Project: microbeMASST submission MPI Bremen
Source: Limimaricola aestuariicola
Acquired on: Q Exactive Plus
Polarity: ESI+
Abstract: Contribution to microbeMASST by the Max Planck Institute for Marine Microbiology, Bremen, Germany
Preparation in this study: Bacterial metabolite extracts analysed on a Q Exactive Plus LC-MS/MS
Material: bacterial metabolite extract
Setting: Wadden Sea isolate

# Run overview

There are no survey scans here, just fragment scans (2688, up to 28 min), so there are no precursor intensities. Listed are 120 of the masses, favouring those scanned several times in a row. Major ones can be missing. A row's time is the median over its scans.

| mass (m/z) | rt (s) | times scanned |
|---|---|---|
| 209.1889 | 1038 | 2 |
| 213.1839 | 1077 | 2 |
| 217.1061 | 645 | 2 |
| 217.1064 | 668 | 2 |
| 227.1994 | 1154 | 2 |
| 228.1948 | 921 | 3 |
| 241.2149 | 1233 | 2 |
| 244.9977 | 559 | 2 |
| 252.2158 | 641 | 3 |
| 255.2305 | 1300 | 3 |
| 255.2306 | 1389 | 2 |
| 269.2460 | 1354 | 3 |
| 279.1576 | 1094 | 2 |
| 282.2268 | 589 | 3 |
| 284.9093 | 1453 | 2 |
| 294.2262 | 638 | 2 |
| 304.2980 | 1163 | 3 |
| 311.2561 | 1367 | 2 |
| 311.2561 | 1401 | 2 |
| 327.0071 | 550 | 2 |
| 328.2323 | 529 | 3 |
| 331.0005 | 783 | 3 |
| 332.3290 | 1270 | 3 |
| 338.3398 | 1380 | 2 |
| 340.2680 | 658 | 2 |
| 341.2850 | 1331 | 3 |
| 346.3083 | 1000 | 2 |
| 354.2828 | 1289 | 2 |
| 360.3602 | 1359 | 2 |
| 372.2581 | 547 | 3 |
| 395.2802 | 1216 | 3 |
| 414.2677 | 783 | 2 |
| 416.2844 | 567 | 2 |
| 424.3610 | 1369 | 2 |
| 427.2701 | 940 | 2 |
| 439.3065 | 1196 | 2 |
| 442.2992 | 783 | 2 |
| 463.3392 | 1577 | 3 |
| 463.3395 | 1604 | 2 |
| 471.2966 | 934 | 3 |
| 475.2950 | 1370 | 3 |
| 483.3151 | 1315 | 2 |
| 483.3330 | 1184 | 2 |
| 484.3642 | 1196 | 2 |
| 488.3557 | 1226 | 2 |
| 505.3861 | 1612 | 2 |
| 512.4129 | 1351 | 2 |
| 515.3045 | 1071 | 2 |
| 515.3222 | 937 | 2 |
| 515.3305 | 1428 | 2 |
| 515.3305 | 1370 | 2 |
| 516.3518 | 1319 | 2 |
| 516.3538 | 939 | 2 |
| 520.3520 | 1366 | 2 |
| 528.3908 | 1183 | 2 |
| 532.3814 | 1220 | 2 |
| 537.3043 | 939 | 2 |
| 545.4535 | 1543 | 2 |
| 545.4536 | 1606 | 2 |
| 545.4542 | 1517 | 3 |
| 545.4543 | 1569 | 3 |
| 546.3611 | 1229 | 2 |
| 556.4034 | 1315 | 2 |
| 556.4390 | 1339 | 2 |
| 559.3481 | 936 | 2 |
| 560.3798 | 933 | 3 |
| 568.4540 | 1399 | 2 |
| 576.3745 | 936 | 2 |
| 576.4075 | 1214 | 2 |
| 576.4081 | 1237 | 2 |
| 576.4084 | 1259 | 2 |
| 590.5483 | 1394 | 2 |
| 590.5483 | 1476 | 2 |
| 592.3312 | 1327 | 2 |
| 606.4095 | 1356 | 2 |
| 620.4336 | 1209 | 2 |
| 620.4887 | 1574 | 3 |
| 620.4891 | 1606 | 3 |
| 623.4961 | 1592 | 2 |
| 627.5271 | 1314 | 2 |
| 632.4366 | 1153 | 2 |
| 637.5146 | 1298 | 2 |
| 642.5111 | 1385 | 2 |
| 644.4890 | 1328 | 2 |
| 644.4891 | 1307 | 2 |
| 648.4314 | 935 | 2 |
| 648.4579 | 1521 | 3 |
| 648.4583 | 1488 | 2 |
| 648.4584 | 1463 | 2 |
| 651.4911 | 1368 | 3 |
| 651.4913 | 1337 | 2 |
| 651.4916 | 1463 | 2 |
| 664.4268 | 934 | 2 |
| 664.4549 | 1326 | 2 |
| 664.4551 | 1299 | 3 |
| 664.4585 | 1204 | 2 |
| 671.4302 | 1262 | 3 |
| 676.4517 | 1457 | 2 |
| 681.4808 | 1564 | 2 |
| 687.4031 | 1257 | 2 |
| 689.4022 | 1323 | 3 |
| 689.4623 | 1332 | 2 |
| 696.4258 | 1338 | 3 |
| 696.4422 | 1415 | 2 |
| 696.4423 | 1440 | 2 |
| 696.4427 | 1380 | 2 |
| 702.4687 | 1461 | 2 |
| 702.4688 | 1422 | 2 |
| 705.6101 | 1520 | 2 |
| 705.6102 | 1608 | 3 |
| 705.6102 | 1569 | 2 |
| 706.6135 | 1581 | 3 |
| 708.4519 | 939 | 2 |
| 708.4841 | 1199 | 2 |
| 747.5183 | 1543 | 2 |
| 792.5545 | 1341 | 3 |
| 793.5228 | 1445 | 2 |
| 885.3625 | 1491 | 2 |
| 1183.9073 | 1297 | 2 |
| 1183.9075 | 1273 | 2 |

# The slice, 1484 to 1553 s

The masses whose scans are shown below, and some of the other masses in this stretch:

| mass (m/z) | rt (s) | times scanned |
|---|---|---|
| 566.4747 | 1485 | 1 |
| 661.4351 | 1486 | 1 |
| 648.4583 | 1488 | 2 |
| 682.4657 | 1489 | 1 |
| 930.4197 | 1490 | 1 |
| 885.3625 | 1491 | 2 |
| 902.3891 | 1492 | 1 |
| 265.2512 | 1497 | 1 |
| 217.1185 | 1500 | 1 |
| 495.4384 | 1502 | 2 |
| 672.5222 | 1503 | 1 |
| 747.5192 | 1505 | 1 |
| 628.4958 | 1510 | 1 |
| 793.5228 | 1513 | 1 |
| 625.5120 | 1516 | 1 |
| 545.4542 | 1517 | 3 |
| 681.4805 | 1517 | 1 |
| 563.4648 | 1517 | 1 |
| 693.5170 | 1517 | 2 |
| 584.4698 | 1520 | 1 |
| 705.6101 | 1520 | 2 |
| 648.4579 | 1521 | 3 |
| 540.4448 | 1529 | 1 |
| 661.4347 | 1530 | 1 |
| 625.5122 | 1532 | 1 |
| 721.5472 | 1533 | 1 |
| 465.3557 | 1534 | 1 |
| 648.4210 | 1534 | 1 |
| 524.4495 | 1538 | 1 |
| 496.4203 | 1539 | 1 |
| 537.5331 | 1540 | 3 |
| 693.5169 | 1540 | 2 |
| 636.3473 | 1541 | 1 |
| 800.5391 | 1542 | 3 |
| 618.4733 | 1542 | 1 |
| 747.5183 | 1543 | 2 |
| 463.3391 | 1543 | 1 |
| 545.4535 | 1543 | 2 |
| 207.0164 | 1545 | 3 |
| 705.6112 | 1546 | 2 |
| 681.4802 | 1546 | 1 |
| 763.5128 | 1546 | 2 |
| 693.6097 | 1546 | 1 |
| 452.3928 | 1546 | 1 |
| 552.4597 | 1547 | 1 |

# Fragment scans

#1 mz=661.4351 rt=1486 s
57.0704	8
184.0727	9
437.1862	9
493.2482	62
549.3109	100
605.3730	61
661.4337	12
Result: Tentative formulas, best first: C42H62O4P+, score 0.54. The first would be C42H61O4P as [M+H]+. Under C42H62O4P+: fragments: 605.3730 C38H54O4P+, 549.3109 C34H46O4P+, 493.2482 C30H38O4P+, 437.1862 C26H30O4P+, 57.0704 C4H9+.

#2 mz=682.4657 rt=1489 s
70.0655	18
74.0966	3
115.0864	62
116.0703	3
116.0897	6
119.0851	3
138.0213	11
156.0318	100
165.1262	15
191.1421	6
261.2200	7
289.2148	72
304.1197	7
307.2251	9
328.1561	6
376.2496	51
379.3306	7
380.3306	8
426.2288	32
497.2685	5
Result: Fragments with one fitting formula: 115.0864 C5H11N2O+, 70.0655 C4H8N+. Possible markers: 70.0655 (proline immonium).

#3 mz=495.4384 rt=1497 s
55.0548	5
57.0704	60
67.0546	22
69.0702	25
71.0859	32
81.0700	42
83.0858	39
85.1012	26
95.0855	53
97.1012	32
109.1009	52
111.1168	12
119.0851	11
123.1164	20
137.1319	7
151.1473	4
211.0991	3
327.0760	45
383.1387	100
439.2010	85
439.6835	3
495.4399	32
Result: Ion formula probably C31H59O4+. May be an in-source fragment.
Assigned peaks: 495.4399 precursor; 137.1319 C10H17+; 123.1164 C9H15+; 119.0851 C9H11+; 111.1168 C8H15+; 109.1009 C8H13+; 97.1012 C7H13+; 95.0855 C7H11+; 85.1012 C6H13+; 83.0858 C6H11+; 81.0700 C6H9+; 71.0859 C5H11+; 69.0702 C5H9+; 67.0546 C5H7+; 57.0704 C4H9+; 55.0548 C4H7+

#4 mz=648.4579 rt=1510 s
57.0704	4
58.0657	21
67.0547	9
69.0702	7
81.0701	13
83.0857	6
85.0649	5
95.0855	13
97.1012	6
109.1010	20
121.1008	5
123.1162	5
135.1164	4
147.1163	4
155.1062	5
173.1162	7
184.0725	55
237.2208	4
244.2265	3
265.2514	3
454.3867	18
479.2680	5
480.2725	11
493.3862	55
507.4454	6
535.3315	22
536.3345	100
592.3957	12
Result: Ion formula probably C34H67NO8P+. A better scan would help confirm this.
Assigned peaks: 592.3957 C30H59NO8P+ loss of C4H8; 536.3345 C26H51NO8P+; 493.3862 C30H53O5+; 480.2725 C22H43NO8P+; 454.3867 C27H52NO4+; 237.2208 C16H29O+; 184.0725 C5H15NO4P+; 173.1162 C9H17O3+; 155.1062 C9H15O2+; 135.1164 C10H15+; 123.1162 C9H15+; 121.1008 C9H13+; 109.1010 C8H13+; 97.1012 C7H13+; 95.0855 C7H11+; 85.0649 C5H9O+; 83.0857 C6H11+; 81.0701 C6H9+; 69.0702 C5H9+; 67.0547 C5H7+; 58.0657 C3H8N+

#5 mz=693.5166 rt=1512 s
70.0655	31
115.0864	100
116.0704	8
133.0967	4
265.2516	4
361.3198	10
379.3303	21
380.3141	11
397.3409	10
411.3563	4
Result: Fragments with one fitting formula: 116.0704 C5H10NO2+, 115.0864 C5H11N2O+, 70.0655 C4H8N+. Possible markers: 70.0655 (proline immonium). Tentative formulas, best first: C43H69N2O5+, score 0.32.

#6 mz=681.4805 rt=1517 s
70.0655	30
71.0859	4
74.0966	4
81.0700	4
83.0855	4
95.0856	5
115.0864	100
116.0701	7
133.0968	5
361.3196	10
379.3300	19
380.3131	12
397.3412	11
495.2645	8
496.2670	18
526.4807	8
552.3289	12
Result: Fragments with one fitting formula: 116.0701 C5H10NO2+, 115.0864 C5H11N2O+, 95.0856 C7H11+, 70.0655 C4H8N+. Possible markers: 70.0655 (proline immonium).

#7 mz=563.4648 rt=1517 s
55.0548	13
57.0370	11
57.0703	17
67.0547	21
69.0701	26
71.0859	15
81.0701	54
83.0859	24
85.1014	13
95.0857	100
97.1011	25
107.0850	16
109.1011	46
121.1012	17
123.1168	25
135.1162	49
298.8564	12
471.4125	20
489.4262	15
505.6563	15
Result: Ion formula probably C35H63O5+.
Assigned peaks: 135.1162 C10H15+; 123.1168 C9H15+; 121.1012 C9H13+; 109.1011 C8H13+; 107.0850 C8H11+; 97.1011 C7H13+; 95.0857 C7H11+; 85.1014 C6H13+; 83.0859 C6H11+; 81.0701 C6H9+; 71.0859 C5H11+; 69.0701 C5H9+; 67.0547 C5H7+; 57.0703 C4H9+; 55.0548 C4H7+

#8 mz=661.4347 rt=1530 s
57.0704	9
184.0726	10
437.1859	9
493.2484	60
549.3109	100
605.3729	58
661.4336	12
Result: Neutral losses: C4H8 to 605.3729. Tentative formulas, best first: C42H62O4P+, score 0.54. The first would be C42H61O4P as [M+H]+. Under C42H62O4P+: assigned ions: 605.3729 C38H54O4P+, 549.3109 C34H46O4P+, 493.2484 C30H38O4P+, 437.1859 C26H30O4P+, 57.0704 C4H9+.

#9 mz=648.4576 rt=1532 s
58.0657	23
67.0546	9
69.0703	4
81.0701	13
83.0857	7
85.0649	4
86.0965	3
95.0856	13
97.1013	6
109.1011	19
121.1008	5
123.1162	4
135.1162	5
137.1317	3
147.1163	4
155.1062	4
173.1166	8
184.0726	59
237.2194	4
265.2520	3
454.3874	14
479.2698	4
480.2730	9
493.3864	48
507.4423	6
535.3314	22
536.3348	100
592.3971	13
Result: Ion formula probably C34H67NO8P+. A better scan would help confirm this.
Assigned peaks: 592.3971 C30H59NO8P+ loss of C4H8; 536.3348 C26H51NO8P+; 493.3864 C30H53O5+; 480.2730 C22H43NO8P+; 454.3874 C27H52NO4+; 184.0726 C5H15NO4P+; 173.1166 C9H17O3+; 135.1162 C10H15+; 123.1162 C9H15+; 121.1008 C9H13+; 109.1011 C8H13+; 97.1013 C7H13+; 95.0856 C7H11+; 83.0857 C6H11+; 81.0701 C6H9+; 69.0703 C5H9+; 67.0546 C5H7+; 58.0657 C3H8N+

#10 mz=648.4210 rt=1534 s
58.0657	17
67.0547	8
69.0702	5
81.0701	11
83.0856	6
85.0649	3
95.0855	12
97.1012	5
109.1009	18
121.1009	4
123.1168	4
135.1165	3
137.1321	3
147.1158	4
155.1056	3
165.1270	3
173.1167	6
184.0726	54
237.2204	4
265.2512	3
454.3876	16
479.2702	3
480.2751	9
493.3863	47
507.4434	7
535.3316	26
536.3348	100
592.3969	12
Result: C33H63NO9P+; most likely C33H62NO9P as [M+H]+. No structure assigned.
Assigned peaks: 592.3969 C30H59NO8P+ loss of C3H4O; 536.3348 C26H51NO8P+; 493.3863 C30H53O5+; 454.3876 C27H52NO4+; 184.0726 C5H15NO4P+; 173.1167 C9H17O3+; 123.1168 C9H15+; 109.1009 C8H13+; 97.1012 C7H13+; 95.0855 C7H11+; 83.0856 C6H11+; 81.0701 C6H9+; 69.0702 C5H9+; 67.0547 C5H7+; 58.0657 C3H8N+
Ranked candidates for C33H62NO9P [M+H]+: CCCCCCCCC=CCCCCCCCC(=O)OCC(COP(=O)(O)OCCNC)OC(=O)CCCCCCCC=O (in silico): 0.18; none of these: 0.82

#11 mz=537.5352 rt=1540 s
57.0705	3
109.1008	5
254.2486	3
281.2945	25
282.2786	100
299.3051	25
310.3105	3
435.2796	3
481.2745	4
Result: Likely N-[2-(hexadecanoylamino)ethyl]hexadecanamide, CCCCCCCCCCCCCCCC(=O)NCCNC(=O)CCCCCCCCCCCCCCC or a close isomer (C34H68N2O2, [M+H]+). Class: Fatty Acyls.
Assigned peaks: 299.3051 C18H39N2O+; 282.2786 C18H36NO+; 281.2945 C18H37N2+; 109.1008 C8H13+

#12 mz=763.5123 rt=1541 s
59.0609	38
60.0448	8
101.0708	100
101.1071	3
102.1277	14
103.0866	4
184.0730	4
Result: Fragments with one fitting formula: 102.1277 C6H16N+, 101.0708 C4H9N2O+, 60.0448 C2H6NO+, 59.0609 C2H7N2+.

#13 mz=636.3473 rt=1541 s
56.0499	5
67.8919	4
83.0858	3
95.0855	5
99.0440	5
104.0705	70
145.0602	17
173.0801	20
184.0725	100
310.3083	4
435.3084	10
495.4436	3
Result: Ion formula probably C30H55NO11P+.
Assigned peaks: 435.3084 C26H43O5+; 184.0725 C5H15NO4P+; 173.0801 C8H13O4+; 104.0705 C4H10NO2+; 99.0440 C5H7O2+; 95.0855 C7H11+; 56.0499 C3H6N+
Ranked candidates for C30H54NO11P [M+H]+: CCCCCC(O)C=CC1C(=O)CC(O)C1CCCCCCC(=O)OC(COC(C)=O)COP(=O)([O-])OCC[N+](C)(C)C: 0.05; CCCCCC(O)C=CC1C(O)CC(=O)C1CCCCCCC(=O)OC(COC(C)=O)COP(=O)([O-])OCC[N+](C)(C)C: 0.03; CCCCCC(O)C=CC1C(=O)CC(O)C1CCCCCCC(=O)OCC(COP(=O)([O-])OCC[N+](C)(C)C)OC(C)=O: 0.03; none of these: 0.89

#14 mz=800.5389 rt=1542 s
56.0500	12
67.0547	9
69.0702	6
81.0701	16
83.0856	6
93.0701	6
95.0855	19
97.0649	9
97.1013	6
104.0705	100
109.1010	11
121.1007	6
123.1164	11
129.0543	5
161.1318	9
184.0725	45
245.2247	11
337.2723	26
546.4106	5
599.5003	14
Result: Ion formula probably C41H80NNaO10P+. This ion alone may not settle the call.
Assigned peaks: 546.4106 C31H57NNaO5+; 337.2723 C21H37O3+; 161.1318 C12H17+; 129.0543 C6H9O3+; 123.1164 C9H15+; 121.1007 C9H13+; 109.1010 C8H13+; 104.0705 C4H10NO2+; 97.1013 C7H13+; 97.0649 C6H9O+; 95.0855 C7H11+; 93.0701 C7H9+; 83.0856 C6H11+; 81.0701 C6H9+; 69.0702 C5H9+; 67.0547 C5H7+; 56.0500 C3H6N+

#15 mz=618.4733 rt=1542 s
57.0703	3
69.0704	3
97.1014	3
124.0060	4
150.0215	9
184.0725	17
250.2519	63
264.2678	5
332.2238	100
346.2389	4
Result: Tentatively Flavocristamide A, CC(C)CCCCCCCCCC=CC(O)C(CS(=O)(=O)O)NC(=O)CC(O)CCCCCCCCCCCC(C)C or a related isomer (C34H67NO6S, [M+H]+). Class: Fatty Acyls.
Assigned peaks: 332.2238 C17H34NO3S+; 264.2678 C18H34N+; 250.2519 C17H32N+; 150.0215 C4H8NO3S+
Ranked candidates for C34H67NO6S [M+H]+: Flavocristamide A, CC(C)CCCCCCCCCC=CC(O)C(CS(=O)(=O)O)NC(=O)CC(O)CCCCCCCCCCCC(C)C: 0.33; CCCCCCCCCCCCC=CC(O)C(CS(=O)(=O)O)NC(=O)C(O)CCCCCCCCCCCCCCC: 0.05; none of these: 0.62

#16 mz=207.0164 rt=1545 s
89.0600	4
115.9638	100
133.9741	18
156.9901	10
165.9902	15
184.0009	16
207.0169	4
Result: Likely inorganic or metal-containing ion.

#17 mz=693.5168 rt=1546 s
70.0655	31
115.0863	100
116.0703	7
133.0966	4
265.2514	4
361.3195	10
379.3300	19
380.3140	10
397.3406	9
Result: Fragments with one fitting formula: 116.0703 C5H10NO2+, 115.0863 C5H11N2O+, 70.0655 C4H8N+. Possible markers: 70.0655 (proline immonium). Tentative formulas, best first: C43H69N2O5+, score 0.32.

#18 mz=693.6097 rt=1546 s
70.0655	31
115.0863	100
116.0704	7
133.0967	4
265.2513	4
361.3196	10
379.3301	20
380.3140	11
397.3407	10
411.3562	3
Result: C42H81N2O5+; most likely C42H80N2O5 as [M+H]+. No structure assigned. Class: Carboxylic acids and derivatives.
Assigned peaks: 397.3407 C23H45N2O3+; 380.3140 C23H42NO3+; 379.3301 C23H43N2O2+; 361.3196 C23H41N2O+; 116.0704 C5H10NO2+; 115.0863 C5H11N2O+; 70.0655 C4H8N+
Ranked candidates for C42H80N2O5 [M+H]+: CCCCCCCCCCCCCCCC(CC(=O)NC(CCCN)C(=O)O)OC(=O)CCCCCCCCCC1CC1CCCCCC: 0.24; CCCCCCCCCC=CCCCCCCCC(=O)OC(CCCCCCCCC)CCCCCCCC(=O)NC(CCCN)C(=O)O: 0.03; CCCCCCCCC=CCCCCCCCCC(=O)OC(CCCCCCCCCCCCCCC)CC(=O)NC(CCCN)C(=O)O (in silico): 0.03; none of these: 0.70

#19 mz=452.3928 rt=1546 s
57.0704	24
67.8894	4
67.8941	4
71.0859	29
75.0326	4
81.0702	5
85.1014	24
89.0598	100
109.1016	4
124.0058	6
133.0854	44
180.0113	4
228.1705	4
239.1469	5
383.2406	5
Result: Tentatively CCCCCCCCCCCCCCOCCOCCOCCOCCOCCO or a related isomer (C24H50O6, [M+NH4]+). Class: Organooxygen compounds.
Assigned peaks: 85.1014 C6H13+; 81.0702 C6H9+; 71.0859 C5H11+; 57.0704 C4H9+
Ranked candidates for C24H50O6 [M+NH4]+: CCCCCCCCCCCCCCOCCOCCOCCOCCOCCO: 0.37; none of these: 0.63

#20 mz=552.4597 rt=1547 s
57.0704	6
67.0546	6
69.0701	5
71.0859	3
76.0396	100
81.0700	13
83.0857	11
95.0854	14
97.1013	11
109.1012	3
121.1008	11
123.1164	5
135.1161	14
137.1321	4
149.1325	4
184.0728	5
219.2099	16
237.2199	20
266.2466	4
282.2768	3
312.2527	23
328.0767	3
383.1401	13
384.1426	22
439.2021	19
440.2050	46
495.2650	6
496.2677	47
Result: C33H62NO5+; most likely C33H61NO5 as [M+H]+. No structure assigned. Class: Carboxylic acids and derivatives.
Assigned peaks: 312.2527 C18H34NO3+; 219.2099 C16H27+; 137.1321 C10H17+; 135.1161 C10H15+; 123.1164 C9H15+; 121.1008 C9H13+; 97.1013 C7H13+; 95.0854 C7H11+; 83.0857 C6H11+; 81.0700 C6H9+; 76.0396 C2H6NO2+; 69.0701 C5H9+; 67.0546 C5H7+; 57.0704 C4H9+
Ranked candidates for C33H61NO5 [M+H]+: CC(C)CCCCCCCC=CCCC(=O)OC(CCCCCCCCCCC(C)C)CC(=O)NCC(=O)O: 0.18; 2-[8-[(Z)-pentadec-9-enoyl]oxyhexadecanoylamino]acetic acid, CCCCCC=CCCCCCCCC(=O)OC(CCCCCCCC)CCCCCCC(=O)NCC(=O)O: 0.06; 2-[8-[(Z)-hexadec-9-enoyl]oxypentadecanoylamino]acetic acid, CCCCCCC=CCCCCCCCC(=O)OC(CCCCCCC)CCCCCCC(=O)NCC(=O)O: 0.03; none of these: 0.73

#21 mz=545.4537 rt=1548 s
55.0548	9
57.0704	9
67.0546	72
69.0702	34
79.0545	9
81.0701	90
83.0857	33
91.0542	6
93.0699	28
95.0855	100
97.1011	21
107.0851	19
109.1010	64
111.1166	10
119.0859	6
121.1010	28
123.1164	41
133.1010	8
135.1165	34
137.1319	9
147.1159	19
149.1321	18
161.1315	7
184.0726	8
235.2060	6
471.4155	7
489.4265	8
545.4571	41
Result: Ion formula probably C35H61O4+.
Assigned peaks: 545.4571 precursor; 235.2060 C16H27O+; 161.1315 C12H17+; 149.1321 C11H17+; 147.1159 C11H15+; 137.1319 C10H17+; 135.1165 C10H15+; 133.1010 C10H13+; 123.1164 C9H15+; 121.1010 C9H13+; 119.0859 C9H11+; 111.1166 C8H15+; 109.1010 C8H13+; 107.0851 C8H11+; 97.1011 C7H13+; 95.0855 C7H11+; 93.0699 C7H9+; 91.0542 C7H7+; 83.0857 C6H11+; 81.0701 C6H9+; 79.0545 C6H7+; 69.0702 C5H9+; 67.0546 C5H7+; 57.0704 C4H9+; 55.0548 C4H7+

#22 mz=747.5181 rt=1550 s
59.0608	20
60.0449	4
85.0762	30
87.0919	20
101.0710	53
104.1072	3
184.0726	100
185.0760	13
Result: Fragments with one fitting formula: 101.0710 C4H9N2O+, 87.0919 C4H11N2+, 85.0762 C4H9N2+, 59.0608 C2H7N2+.

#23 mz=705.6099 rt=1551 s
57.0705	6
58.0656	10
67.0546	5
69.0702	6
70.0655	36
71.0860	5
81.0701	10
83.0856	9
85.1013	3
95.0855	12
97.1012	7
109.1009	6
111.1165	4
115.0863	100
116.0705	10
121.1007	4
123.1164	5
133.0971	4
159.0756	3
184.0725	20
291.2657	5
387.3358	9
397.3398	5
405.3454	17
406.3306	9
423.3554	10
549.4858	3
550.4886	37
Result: Tentatively CCCCCCCC=CCC=CCCCCCCCCCCCCCC(=O)OC(CCCCC)CCCCCC(=O)NC(CCCN)C(=O)O or a related isomer (C43H80N2O5, [M+H]+).
Assigned peaks: 406.3306 C25H44NO3+; 405.3454 C25H45N2O2+; 387.3358 C25H43N2O+; 133.0971 C5H13N2O2+; 123.1164 C9H15+; 121.1007 C9H13+; 116.0705 C5H10NO2+; 115.0863 C5H11N2O+; 109.1009 C8H13+; 97.1012 C7H13+; 95.0855 C7H11+; 83.0856 C6H11+; 81.0701 C6H9+; 71.0860 C5H11+; 70.0655 C4H8N+; 69.0702 C5H9+; 67.0546 C5H7+; 58.0656 C3H8N+; 57.0705 C4H9+

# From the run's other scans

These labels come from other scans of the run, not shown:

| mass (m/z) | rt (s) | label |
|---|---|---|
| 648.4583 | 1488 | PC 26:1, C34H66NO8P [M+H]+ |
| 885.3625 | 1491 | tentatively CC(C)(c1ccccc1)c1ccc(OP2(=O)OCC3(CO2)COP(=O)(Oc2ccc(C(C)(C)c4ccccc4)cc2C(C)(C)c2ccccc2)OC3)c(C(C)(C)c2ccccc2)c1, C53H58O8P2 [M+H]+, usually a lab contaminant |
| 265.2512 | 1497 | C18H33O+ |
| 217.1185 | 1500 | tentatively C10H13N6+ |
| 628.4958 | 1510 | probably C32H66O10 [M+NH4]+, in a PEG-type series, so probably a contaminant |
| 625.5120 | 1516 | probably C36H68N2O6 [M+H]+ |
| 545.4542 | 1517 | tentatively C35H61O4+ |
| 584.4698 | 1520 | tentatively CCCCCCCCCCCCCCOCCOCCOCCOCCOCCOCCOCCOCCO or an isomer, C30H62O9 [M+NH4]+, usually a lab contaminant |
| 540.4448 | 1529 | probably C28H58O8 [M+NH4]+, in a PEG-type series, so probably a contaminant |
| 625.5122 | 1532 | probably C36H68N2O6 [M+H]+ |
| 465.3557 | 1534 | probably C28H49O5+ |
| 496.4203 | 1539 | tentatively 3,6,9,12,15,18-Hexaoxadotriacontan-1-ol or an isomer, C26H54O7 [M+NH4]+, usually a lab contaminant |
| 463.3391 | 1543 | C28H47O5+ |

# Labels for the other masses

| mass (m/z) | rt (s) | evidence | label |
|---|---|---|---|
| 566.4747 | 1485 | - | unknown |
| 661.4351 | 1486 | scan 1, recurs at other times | unknown (perhaps background, or a peak's tail) |
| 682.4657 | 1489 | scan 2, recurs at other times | unknown (perhaps background, or a peak's tail) |
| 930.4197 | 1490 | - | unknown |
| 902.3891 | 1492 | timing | probably [M+NH4]+ of the molecule that gives 885.3625 (C53H58O8P2), usually a lab contaminant |
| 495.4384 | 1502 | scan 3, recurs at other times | tentatively C31H59O4+ (perhaps background, or a peak's tail) |
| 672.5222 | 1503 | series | likely a PEG-type polymer or detergent, one of a series with steps of C2H4O |
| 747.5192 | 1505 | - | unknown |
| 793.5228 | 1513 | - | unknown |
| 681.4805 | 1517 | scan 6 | unknown |
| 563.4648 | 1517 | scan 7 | tentatively C35H63O5+ |
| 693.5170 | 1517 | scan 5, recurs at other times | unknown (perhaps background, or a peak's tail) |
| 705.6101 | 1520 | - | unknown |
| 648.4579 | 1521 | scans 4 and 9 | tentatively C34H67NO8P+ |
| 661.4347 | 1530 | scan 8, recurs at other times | unknown (perhaps background, or a peak's tail) |
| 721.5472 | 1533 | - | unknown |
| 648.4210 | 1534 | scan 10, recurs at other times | probably C33H62NO9P [M+H]+ (perhaps background, or a peak's tail) |
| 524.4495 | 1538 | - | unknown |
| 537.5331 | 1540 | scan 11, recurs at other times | likely N-[2-(hexadecanoylamino)ethyl]hexadecanamide or an isomer, C34H68N2O2 [M+H]+, usually a lab contaminant (perhaps background, or a peak's tail) |
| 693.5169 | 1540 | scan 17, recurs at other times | unknown (perhaps background, or a peak's tail) |
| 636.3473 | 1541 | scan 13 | tentatively C30H55NO11P+ |
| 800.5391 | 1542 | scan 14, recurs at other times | tentatively C41H80NNaO10P+ (perhaps background, or a peak's tail) |
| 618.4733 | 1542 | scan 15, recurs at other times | tentatively Flavocristamide A or an isomer, C34H67NO6S [M+H]+ (perhaps background, or a peak's tail) |
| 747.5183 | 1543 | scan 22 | unknown |
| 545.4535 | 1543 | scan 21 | tentatively C35H61O4+ |
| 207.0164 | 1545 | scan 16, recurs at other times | probably an inorganic or metal-containing ion (perhaps background, or a peak's tail) |
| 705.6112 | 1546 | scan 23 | tentatively CCCCCCCC=CCC=CCCCCCCCCCCCCCC(=O)OC(CCCCC)CCCCCC(=O)NC(CCCN)C(=O)O or an isomer, C43H80N2O5 [M+H]+ |
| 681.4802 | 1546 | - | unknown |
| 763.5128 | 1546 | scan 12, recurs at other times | unknown (perhaps background, or a peak's tail) |
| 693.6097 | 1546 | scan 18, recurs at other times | probably C42H80N2O5 [M+H]+ (perhaps background, or a peak's tail) |
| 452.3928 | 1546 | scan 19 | tentatively CCCCCCCCCCCCCCOCCOCCOCCOCCOCCO or an isomer, C24H50O6 [M+NH4]+, usually a lab contaminant |
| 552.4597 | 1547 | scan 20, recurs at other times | probably C33H61NO5 [M+H]+ (perhaps background, or a peak's tail) |

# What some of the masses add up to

- At 1491 s, 2 masses probably come from one molecule, tentatively CC(C)(c1ccccc1)c1ccc(OP2(=O)OCC3(CO2)COP(=O)(Oc2ccc(C(C)(C)c4ccccc4)cc2C(C)(C)c2ccccc2)OC3)c(C(C)(C)c2ccccc2)c1 (C53H58O8P2), usually a lab contaminant: 885.3625 [M+H]+ and 902.3891 [M+NH4]+.